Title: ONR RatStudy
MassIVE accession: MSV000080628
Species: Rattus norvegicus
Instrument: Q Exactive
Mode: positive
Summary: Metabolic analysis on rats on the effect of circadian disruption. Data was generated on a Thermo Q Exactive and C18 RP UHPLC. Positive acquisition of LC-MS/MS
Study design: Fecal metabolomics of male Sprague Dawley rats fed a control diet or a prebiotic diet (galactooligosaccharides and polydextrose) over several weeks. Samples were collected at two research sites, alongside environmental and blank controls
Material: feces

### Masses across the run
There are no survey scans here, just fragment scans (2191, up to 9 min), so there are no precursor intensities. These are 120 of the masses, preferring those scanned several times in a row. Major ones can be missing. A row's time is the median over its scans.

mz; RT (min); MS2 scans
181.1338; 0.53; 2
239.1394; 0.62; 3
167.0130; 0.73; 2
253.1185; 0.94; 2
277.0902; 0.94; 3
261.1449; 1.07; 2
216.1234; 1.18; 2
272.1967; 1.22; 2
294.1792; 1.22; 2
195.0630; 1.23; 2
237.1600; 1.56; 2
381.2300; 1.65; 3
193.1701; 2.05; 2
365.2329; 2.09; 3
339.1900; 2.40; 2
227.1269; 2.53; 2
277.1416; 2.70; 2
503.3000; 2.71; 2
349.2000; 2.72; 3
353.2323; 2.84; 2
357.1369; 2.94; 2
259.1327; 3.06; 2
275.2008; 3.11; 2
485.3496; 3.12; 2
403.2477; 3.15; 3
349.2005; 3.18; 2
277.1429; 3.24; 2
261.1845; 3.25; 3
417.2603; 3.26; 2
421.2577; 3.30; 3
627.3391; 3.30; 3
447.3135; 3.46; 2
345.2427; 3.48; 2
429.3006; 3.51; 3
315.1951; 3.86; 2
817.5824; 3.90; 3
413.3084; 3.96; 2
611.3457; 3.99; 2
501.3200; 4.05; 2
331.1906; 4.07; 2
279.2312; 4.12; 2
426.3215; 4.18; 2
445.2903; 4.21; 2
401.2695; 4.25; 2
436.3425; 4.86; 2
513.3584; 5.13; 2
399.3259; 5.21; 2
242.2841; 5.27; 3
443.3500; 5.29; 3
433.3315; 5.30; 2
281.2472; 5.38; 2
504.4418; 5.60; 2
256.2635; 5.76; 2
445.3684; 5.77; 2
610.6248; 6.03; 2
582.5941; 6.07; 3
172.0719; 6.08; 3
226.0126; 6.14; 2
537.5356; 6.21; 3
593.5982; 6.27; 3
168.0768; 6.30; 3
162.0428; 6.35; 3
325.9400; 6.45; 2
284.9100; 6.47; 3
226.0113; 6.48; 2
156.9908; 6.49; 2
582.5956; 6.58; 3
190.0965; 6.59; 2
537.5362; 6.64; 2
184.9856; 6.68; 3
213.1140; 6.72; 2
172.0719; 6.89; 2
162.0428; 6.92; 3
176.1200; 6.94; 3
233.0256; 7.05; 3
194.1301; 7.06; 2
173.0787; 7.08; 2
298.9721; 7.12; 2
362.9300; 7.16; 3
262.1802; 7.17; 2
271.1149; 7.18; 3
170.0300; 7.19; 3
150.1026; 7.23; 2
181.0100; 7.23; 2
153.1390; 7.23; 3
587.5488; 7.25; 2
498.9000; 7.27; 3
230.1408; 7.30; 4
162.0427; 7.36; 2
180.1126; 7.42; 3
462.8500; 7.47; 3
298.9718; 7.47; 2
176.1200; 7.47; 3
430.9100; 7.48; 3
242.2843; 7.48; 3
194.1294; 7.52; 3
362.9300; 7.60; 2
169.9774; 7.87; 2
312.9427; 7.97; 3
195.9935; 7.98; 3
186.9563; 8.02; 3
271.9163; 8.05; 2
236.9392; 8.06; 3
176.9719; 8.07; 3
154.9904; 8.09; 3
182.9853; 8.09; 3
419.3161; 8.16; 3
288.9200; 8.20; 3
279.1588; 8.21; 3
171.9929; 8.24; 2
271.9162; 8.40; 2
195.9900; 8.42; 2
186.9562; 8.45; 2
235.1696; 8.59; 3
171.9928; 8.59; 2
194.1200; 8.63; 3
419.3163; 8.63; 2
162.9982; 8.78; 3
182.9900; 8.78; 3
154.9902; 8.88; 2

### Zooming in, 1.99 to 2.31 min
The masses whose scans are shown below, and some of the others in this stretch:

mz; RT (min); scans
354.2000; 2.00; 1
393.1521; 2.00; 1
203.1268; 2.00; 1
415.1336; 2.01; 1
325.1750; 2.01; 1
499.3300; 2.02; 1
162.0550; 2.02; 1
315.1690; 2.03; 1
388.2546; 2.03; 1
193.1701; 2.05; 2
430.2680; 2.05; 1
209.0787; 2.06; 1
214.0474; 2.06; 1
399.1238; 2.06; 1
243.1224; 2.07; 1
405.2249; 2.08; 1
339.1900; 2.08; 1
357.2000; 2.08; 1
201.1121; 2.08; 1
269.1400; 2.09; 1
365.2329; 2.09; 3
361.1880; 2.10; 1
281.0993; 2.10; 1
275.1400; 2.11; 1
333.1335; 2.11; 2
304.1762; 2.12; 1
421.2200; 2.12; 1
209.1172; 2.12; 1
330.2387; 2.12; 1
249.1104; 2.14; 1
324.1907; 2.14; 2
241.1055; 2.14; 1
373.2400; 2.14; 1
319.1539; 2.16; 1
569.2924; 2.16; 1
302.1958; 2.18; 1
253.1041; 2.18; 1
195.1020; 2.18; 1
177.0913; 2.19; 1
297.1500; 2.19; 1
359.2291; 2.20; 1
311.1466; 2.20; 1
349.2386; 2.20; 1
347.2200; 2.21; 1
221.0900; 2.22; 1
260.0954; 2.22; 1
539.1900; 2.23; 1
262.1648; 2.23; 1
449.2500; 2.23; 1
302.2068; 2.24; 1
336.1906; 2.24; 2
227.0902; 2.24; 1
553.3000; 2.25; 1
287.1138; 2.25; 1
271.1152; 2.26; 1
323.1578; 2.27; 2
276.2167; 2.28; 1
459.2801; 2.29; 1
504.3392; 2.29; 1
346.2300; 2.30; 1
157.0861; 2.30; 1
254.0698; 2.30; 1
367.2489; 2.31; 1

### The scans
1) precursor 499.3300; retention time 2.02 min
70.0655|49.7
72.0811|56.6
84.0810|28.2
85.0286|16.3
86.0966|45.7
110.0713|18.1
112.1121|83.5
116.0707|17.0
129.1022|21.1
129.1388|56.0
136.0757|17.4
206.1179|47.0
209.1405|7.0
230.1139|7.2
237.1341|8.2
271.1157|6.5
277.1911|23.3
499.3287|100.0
Tentatively O=C(CCc1ccccc1O)NCCCNCCCCNCCCNC(=O)CCc1ccccc1O or a related isomer (C28H42N4O4, [M+H]+). Estimated probability 0.50.
Possible structures for C28H42N4O4 [M+H]+ (probability): O=C(CCc1ccccc1O)NCCCNCCCCNCCCNC(=O)CCc1ccccc1O (17%) | NCCCNCCCCN(CCCNC(=O)CCc1ccc(O)cc1)C(=O)CCc1ccc(O)cc1 (in silico) (7%) | O=C(CCc1ccc(O)cc1)NCCCNCCCCNCCCNC(=O)CCc1ccc(O)cc1 (4%) | not listed (72%)
Peaks: m/z 499.3287 precursor | m/z 277.1911 C16H25N2O2+ | m/z 237.1341 C11H17N4O2+ | m/z 230.1139 C9H16N3O4+ | m/z 209.1405 C10H17N4O+ | m/z 206.1179 C12H16NO2+ | m/z 136.0757 C8H10NO+ | m/z 129.1388 C7H17N2+ | m/z 129.1022 C6H13N2O+ | m/z 116.0707 C5H10NO2+ | m/z 112.1121 C7H14N+ | m/z 110.0713 C5H8N3+ | m/z 86.0966 C5H12N+ | m/z 85.0286 C4H5O2+ | m/z 84.0810 C5H10N+ | m/z 72.0811 C4H10N+ | m/z 70.0655 C4H8N+

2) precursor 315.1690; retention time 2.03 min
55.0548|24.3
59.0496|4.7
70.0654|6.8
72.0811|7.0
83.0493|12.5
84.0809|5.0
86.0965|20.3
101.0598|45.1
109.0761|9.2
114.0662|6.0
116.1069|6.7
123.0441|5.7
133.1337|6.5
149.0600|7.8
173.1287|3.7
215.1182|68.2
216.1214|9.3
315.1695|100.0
Best ion formula, uncertain: C18H23N2O3+. Estimated probability 0.70.
Peaks: m/z 315.1695 precursor | m/z 215.1182 C13H15N2O+ | m/z 173.1287 C8H17N2O2+ | m/z 149.0600 C9H9O2+ | m/z 133.1337 C6H17N2O+ | m/z 123.0441 C7H7O2+ | m/z 116.1069 C6H14NO+ | m/z 109.0761 C6H9N2+ | m/z 101.0598 C5H9O2+ | m/z 86.0965 C5H12N+ | m/z 84.0809 C5H10N+ | m/z 83.0493 C5H7O+ | m/z 72.0811 C4H10N+ | m/z 70.0654 C4H8N+ | m/z 59.0496 C3H7O+ | m/z 55.0548 C4H7+

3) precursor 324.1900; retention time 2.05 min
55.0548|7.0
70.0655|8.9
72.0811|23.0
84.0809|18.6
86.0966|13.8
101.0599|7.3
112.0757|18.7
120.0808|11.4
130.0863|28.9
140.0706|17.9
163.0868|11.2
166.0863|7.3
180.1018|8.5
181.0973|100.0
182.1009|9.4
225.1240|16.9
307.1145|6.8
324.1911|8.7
Best ion formula, uncertain: C14H27N3NaO4+. This scan alone may not settle the call. Estimated probability 0.56.
Peaks: m/z 324.1911 precursor | m/z 225.1240 C11H17N2O3+ | m/z 181.0973 C9H13N2O2+ | m/z 180.1018 C10H14NO2+ | m/z 166.0863 C9H12NO2+ | m/z 163.0868 C9H11N2O+ | m/z 140.0706 C7H10NO2+ | m/z 130.0863 C6H12NO2+ | m/z 120.0808 C8H10N+ | m/z 112.0757 C6H10NO+ | m/z 101.0599 C5H9O2+ | m/z 86.0966 C5H12N+ | m/z 84.0809 C5H10N+ | m/z 72.0811 C4H10N+ | m/z 70.0655 C4H8N+ | m/z 55.0548 C4H7+

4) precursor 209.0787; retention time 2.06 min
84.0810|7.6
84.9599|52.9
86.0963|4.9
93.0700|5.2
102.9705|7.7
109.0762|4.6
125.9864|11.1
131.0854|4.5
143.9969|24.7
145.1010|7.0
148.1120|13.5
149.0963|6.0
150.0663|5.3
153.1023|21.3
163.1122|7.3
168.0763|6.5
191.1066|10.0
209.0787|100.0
By mass alone: 168.0763 C7H10N3O2+, 93.0700 C7H9+.

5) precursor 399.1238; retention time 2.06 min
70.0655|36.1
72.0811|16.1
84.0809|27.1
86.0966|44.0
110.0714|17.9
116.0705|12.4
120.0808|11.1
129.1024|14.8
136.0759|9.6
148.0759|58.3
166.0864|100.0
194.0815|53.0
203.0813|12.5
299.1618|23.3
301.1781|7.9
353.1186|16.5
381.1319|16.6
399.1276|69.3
Formula candidates: C17H23N2O7S+ 0.13. Losses from the precursor: CH2O2 to 353.1186. By mass alone: 120.0808 C8H10N+, 116.0705 C5H10NO2+, 86.0966 C5H12N+, 84.0809 C5H10N+, 72.0811 C4H10N+, 70.0655 C4H8N+.

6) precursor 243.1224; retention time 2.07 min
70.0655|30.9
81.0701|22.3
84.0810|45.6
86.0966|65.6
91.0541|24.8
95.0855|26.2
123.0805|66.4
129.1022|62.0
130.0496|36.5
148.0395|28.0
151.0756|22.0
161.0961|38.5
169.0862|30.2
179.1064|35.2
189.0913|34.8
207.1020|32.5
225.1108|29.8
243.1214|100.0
Losses from the precursor: H2O to 225.1108, 2 H2O to 207.1020, 3 H2O to 189.0913, CH2O2 + H2O to 179.1064. By mass alone: 95.0855 C7H11+, 91.0541 C7H7+, 86.0966 C5H12N+, 84.0810 C5H10N+, 81.0701 C6H9+, 70.0655 C4H8N+.

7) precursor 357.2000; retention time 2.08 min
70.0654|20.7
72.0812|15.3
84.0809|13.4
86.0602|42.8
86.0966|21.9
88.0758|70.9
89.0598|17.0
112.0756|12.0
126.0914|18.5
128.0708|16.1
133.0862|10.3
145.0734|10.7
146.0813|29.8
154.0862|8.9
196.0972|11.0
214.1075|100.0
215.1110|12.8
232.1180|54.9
By mass alone: 146.0813 C6H12NO3+, 133.0862 C6H13O3+, 89.0598 C4H9O2+, 88.0758 C4H10NO+, 86.0966 C5H12N+, 86.0602 C4H8NO+, 84.0809 C5H10N+, 72.0812 C4H10N+, 70.0654 C4H8N+.

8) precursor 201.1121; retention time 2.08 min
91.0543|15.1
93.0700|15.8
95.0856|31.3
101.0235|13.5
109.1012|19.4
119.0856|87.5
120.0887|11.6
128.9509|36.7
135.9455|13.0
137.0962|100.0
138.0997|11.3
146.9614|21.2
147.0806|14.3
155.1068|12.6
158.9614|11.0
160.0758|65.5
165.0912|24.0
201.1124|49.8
C10H17O4+; most likely C10H16O4 as [M+H]+. No structure assigned. Estimated probability 0.77.
Peaks: m/z 201.1124 precursor | m/z 165.0912 C10H13O2+ (loss of 2 H2O) | m/z 155.1068 C9H15O2+ (loss of CH2O2) | m/z 147.0806 C10H11O+ (loss of 3 H2O) | m/z 137.0962 C9H13O+ (loss of CH2O2 + H2O) | m/z 119.0856 C9H11+ | m/z 109.1012 C8H13+ (loss of C2H4O4) | m/z 101.0235 C4H5O3+ | m/z 95.0856 C7H11+ | m/z 93.0700 C7H9+ | m/z 91.0543 C7H7+

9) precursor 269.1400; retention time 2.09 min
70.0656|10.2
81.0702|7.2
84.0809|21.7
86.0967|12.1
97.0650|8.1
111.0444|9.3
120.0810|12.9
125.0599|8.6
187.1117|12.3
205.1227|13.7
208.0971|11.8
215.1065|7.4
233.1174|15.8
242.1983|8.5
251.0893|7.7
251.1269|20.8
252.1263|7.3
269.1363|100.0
By mass alone: 120.0810 C8H10N+, 111.0444 C6H7O2+, 86.0967 C5H12N+, 84.0809 C5H10N+, 81.0702 C6H9+, 70.0656 C4H8N+.

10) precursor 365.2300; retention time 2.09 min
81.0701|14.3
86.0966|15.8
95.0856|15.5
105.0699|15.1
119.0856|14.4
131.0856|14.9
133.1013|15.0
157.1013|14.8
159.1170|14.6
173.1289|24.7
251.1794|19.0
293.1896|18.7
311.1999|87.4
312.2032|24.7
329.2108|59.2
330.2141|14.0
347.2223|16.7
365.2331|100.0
Losses from the precursor: 3 H2O to 311.1999. By mass alone: 159.1170 C12H15+, 157.1013 C12H13+, 133.1013 C10H13+, 131.0856 C10H11+, 119.0856 C9H11+, 105.0699 C8H9+, 95.0856 C7H11+, 86.0966 C5H12N+, 81.0701 C6H9+.

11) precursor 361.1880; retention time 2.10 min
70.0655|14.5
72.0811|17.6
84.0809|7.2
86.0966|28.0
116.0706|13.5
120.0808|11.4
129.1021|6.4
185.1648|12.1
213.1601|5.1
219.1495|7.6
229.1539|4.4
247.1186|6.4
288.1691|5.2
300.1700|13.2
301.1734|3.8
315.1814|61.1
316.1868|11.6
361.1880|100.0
Best ion formula, uncertain: C18H25N4O4+. Estimated probability 0.66.
Peaks: m/z 361.1880 precursor | m/z 315.1814 C17H23N4O2+ (loss of CH2O2) | m/z 300.1700 C17H22N3O2+ (loss of CH3NO2) | m/z 288.1691 C16H22N3O2+ (loss of C2H3NO2) | m/z 247.1186 C12H15N4O2+ | m/z 229.1539 C11H21N2O3+ | m/z 219.1495 C13H19N2O+ | m/z 213.1601 C11H21N2O2+ | m/z 185.1648 C10H21N2O+ | m/z 129.1021 C6H13N2O+ | m/z 120.0808 C8H10N+ | m/z 116.0706 C5H10NO2+ | m/z 86.0966 C5H12N+ | m/z 84.0809 C5H10N+ | m/z 72.0811 C4H10N+ | m/z 70.0655 C4H8N+

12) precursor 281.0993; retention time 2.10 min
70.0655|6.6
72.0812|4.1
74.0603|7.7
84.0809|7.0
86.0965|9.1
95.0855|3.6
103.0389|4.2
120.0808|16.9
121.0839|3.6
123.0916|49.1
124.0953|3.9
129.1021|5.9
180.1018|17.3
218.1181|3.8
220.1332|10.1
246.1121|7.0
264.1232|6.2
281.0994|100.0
Best ion formula, uncertain: C10H21N2O3S2+. The call may need more than this one scan. Estimated probability 0.72.
Possible structures for C10H20N2O3S2 [M+H]+ (probability): H-met-met-oh, CSCCC(N)C(=O)NC(CCSC)C(=O)O (47%) | not listed (53%)
Peaks: m/z 281.0994 precursor | m/z 180.1018 C10H14NO2+ | m/z 129.1021 C6H13N2O+ | m/z 123.0916 C7H11N2+ | m/z 120.0808 C8H10N+ | m/z 103.0389 C4H7O3+ | m/z 95.0855 C7H11+ | m/z 86.0965 C5H12N+ | m/z 84.0809 C5H10N+ | m/z 74.0603 C3H8NO+ | m/z 72.0812 C4H10N+ | m/z 70.0655 C4H8N+

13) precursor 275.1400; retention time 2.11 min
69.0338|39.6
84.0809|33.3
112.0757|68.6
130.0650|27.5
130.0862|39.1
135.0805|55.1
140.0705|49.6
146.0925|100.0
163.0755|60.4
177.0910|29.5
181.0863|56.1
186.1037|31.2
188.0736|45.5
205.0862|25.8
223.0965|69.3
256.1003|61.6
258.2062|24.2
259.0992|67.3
By mass alone: 130.0650 C9H8N+, 84.0809 C5H10N+, 69.0338 C4H5O+.

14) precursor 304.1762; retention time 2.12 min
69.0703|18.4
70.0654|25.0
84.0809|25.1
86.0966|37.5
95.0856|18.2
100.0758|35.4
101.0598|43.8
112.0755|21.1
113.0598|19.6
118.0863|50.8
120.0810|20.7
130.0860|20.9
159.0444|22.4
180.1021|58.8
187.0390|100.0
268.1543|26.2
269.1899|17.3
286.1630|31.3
Best ion formula, uncertain: C14H26NO6+. The call may need more than this one scan. Estimated probability 0.71.
Peaks: m/z 268.1543 C14H22NO4+ (loss of 2 H2O) | m/z 159.0444 C10H7O2+ | m/z 130.0860 C6H12NO2+ | m/z 120.0810 C8H10N+ | m/z 118.0863 C5H12NO2+ | m/z 113.0598 C6H9O2+ | m/z 112.0755 C6H10NO+ | m/z 101.0598 C5H9O2+ | m/z 100.0758 C5H10NO+ | m/z 95.0856 C7H11+ | m/z 86.0966 C5H12N+ | m/z 84.0809 C5H10N+ | m/z 70.0654 C4H8N+ | m/z 69.0703 C5H9+

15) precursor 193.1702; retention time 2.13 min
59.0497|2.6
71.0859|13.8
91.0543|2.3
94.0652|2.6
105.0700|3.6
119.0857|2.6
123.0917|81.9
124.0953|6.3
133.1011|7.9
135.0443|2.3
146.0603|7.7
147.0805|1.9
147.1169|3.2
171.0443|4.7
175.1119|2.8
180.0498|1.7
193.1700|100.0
Best ion formula, uncertain: C12H21N2+. Estimated probability 0.88.
Peaks: m/z 193.1700 precursor | m/z 133.1011 C10H13+ (loss of C2H8N2) | m/z 123.0917 C7H11N2+ (loss of C5H10) | m/z 105.0700 C8H9+ (loss of C4H12N2) | m/z 71.0859 C5H11+

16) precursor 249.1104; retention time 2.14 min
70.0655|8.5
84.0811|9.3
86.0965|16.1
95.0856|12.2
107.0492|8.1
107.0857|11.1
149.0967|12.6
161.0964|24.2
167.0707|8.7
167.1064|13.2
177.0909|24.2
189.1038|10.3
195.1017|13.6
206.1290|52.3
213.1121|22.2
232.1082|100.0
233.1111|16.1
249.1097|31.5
By mass alone: 149.0967 C10H13O+, 107.0857 C8H11+, 95.0856 C7H11+, 86.0965 C5H12N+, 84.0811 C5H10N+, 70.0655 C4H8N+.

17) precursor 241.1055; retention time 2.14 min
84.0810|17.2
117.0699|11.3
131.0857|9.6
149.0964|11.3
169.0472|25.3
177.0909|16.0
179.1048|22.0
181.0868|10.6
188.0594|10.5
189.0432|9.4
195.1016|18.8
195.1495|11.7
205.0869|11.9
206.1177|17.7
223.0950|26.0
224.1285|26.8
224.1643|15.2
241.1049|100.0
Losses from the precursor: H2O to 223.0950. By mass alone: 131.0857 C10H11+, 117.0699 C9H9+, 84.0810 C5H10N+.

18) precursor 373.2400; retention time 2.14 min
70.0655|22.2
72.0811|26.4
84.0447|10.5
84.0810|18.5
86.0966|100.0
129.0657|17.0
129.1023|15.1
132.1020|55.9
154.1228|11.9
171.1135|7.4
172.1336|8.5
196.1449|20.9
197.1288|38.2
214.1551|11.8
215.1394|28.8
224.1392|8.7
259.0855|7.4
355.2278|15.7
By mass alone: 129.0657 C5H9N2O2+, 86.0966 C5H12N+, 84.0810 C5H10N+, 84.0447 C4H6NO+, 72.0811 C4H10N+, 70.0655 C4H8N+.

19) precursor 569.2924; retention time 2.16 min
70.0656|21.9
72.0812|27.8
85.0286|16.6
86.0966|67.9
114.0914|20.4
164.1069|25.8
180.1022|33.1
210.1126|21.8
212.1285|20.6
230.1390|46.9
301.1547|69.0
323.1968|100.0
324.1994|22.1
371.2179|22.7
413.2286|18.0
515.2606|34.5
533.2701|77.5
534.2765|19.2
Losses from the precursor: 2 H2O to 533.2701, 3 H2O to 515.2606. By mass alone: 86.0966 C5H12N+, 85.0286 C4H5O2+, 72.0812 C4H10N+, 70.0656 C4H8N+.

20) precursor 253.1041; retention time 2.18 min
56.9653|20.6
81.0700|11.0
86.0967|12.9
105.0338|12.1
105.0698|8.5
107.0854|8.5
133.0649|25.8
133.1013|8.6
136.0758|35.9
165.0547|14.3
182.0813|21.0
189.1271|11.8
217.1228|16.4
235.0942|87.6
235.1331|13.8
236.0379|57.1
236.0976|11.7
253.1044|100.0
Losses from the precursor: H2O to 235.0942. By mass alone: 107.0854 C8H11+, 81.0700 C6H9+.

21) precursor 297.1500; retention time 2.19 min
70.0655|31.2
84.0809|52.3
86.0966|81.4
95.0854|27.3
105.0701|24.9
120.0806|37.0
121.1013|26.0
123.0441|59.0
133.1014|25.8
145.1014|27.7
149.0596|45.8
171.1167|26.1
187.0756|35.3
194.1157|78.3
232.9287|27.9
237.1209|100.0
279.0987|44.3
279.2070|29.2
By mass alone: 171.1167 C13H15+, 145.1014 C11H13+, 133.1014 C10H13+, 105.0701 C8H9+, 95.0854 C7H11+, 86.0966 C5H12N+, 84.0809 C5H10N+, 70.0655 C4H8N+.

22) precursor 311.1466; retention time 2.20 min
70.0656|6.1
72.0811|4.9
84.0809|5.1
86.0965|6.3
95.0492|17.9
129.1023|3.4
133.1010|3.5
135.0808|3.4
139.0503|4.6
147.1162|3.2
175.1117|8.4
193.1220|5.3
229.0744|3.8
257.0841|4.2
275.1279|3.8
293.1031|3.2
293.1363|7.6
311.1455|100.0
Losses from the precursor: H2O to 293.1363. By mass alone: 147.1162 C11H15+, 139.0503 C6H7N2O2+, 135.0808 C9H11O+, 133.1010 C10H13+, 86.0965 C5H12N+, 84.0809 C5H10N+, 72.0811 C4H10N+, 70.0656 C4H8N+.

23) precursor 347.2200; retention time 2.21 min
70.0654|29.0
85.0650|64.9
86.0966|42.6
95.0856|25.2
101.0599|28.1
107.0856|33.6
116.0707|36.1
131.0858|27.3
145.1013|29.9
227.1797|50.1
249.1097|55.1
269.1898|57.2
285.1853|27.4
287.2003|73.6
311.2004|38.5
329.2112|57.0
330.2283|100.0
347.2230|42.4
Losses from the precursor: 2 H2O to 311.2004, C2H4O2 to 287.2003. By mass alone: 145.1013 C11H13+, 131.0858 C10H11+, 116.0707 C5H10NO2+, 107.0856 C8H11+, 95.0856 C7H11+, 86.0966 C5H12N+, 70.0654 C4H8N+.

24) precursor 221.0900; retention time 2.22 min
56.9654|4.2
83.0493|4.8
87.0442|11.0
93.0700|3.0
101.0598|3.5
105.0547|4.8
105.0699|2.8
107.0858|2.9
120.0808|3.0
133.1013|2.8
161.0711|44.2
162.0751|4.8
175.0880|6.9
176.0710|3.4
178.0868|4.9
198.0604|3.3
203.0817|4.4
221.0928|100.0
By mass alone: 120.0808 C8H10N+, 105.0547 C4H9O3+, 93.0700 C7H9+, 87.0442 C4H7O2+.

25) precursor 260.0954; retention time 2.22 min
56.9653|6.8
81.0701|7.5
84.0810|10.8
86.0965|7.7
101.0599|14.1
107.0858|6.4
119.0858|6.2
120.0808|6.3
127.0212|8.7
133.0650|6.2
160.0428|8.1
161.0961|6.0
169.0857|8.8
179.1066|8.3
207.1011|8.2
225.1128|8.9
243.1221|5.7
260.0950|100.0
By mass alone: 120.0808 C8H10N+, 119.0858 C9H11+, 107.0858 C8H11+, 86.0965 C5H12N+, 84.0810 C5H10N+, 81.0701 C6H9+.

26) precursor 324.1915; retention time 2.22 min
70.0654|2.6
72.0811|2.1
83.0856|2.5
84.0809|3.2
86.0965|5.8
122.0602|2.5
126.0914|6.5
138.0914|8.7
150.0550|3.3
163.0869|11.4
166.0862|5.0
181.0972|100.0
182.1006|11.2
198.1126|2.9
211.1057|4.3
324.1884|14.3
Best ion formula, uncertain: C14H27N3NaO4+. This scan alone may not settle the call. Estimated probability 0.62.
Peaks: m/z 324.1884 precursor | m/z 211.1057 C8H16N2NaO3+ | m/z 181.0972 C9H13N2O2+ | m/z 166.0862 C9H12NO2+ | m/z 163.0869 C9H11N2O+ | m/z 138.0914 C8H12NO+ | m/z 126.0914 C7H12NO+ | m/z 86.0965 C5H12N+

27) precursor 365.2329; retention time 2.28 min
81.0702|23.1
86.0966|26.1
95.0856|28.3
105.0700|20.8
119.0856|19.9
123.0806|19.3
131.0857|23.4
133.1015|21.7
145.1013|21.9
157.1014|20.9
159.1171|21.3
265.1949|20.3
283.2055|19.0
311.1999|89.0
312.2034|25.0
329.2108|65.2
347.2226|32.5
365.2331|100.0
Losses from the precursor: H2O to 347.2226, 2 H2O to 329.2108, 3 H2O to 311.1999. By mass alone: 159.1171 C12H15+, 157.1014 C12H13+, 145.1013 C11H13+, 133.1015 C10H13+, 131.0857 C10H11+, 119.0856 C9H11+, 105.0700 C8H9+, 95.0856 C7H11+, 86.0966 C5H12N+, 81.0702 C6H9+.

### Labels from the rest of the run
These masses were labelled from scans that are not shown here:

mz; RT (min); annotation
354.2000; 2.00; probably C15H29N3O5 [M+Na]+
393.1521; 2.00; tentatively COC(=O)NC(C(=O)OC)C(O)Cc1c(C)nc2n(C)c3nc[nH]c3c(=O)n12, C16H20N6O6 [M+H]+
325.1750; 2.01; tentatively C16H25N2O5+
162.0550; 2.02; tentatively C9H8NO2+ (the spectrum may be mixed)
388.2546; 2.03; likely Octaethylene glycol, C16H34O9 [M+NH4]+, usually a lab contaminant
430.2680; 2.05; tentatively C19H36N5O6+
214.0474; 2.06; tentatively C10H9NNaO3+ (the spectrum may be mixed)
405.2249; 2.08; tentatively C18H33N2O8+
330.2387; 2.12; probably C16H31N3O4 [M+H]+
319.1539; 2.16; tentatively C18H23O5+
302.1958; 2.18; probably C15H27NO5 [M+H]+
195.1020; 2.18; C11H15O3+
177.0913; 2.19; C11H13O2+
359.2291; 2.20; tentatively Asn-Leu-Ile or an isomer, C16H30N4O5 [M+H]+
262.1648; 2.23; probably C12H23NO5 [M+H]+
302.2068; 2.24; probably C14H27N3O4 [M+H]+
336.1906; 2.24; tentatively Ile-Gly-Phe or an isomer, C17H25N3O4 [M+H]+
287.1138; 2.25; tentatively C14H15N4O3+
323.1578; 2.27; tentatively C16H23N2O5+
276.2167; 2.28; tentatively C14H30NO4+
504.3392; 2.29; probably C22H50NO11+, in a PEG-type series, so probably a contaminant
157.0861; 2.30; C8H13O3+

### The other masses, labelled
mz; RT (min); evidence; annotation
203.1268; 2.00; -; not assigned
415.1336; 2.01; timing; probably [M+Na]+ of the molecule that gives 393.1521 (C16H20N6O6)
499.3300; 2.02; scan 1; tentatively O=C(CCc1ccccc1O)NCCCNCCCCNCCCNC(=O)CCc1ccccc1O or an isomer, C28H42N4O4 [M+H]+
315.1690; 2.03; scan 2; tentatively C18H23N2O3+
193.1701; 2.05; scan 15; tentatively C12H21N2+
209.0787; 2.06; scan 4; not assigned
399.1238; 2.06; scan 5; not assigned
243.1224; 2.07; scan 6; not assigned
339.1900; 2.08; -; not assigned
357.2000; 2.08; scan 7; not assigned
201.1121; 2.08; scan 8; probably C10H16O4 [M+H]+
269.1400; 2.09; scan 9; not assigned
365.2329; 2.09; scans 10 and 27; not assigned
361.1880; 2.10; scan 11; tentatively C18H25N4O4+
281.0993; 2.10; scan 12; tentatively C10H21N2O3S2+
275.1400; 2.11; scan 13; not assigned
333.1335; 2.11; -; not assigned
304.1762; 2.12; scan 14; tentatively C14H26NO6+
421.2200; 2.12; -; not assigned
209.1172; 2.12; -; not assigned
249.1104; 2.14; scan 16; not assigned
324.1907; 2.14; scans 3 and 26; tentatively C14H27N3NaO4+
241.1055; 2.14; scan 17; not assigned
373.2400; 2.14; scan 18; not assigned
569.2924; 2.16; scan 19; not assigned
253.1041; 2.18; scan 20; not assigned
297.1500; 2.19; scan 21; not assigned
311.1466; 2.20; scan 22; not assigned
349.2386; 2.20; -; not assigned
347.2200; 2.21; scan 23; not assigned
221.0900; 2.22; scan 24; not assigned
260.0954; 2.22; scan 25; not assigned
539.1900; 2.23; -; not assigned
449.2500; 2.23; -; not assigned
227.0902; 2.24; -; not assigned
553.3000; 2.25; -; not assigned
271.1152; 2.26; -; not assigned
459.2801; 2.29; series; probably a PEG-type polymer or detergent, one of a series 44.026 Da apart in neutral mass
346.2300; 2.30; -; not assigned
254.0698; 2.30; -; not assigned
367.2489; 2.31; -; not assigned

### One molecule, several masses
- At 2.00 min, 2 masses probably come from one molecule, tentatively COC(=O)NC(C(=O)OC)C(O)Cc1c(C)nc2n(C)c3nc[nH]c3c(=O)n12 (C16H20N6O6): 393.1521 [M+H]+ and 415.1336 [M+Na]+.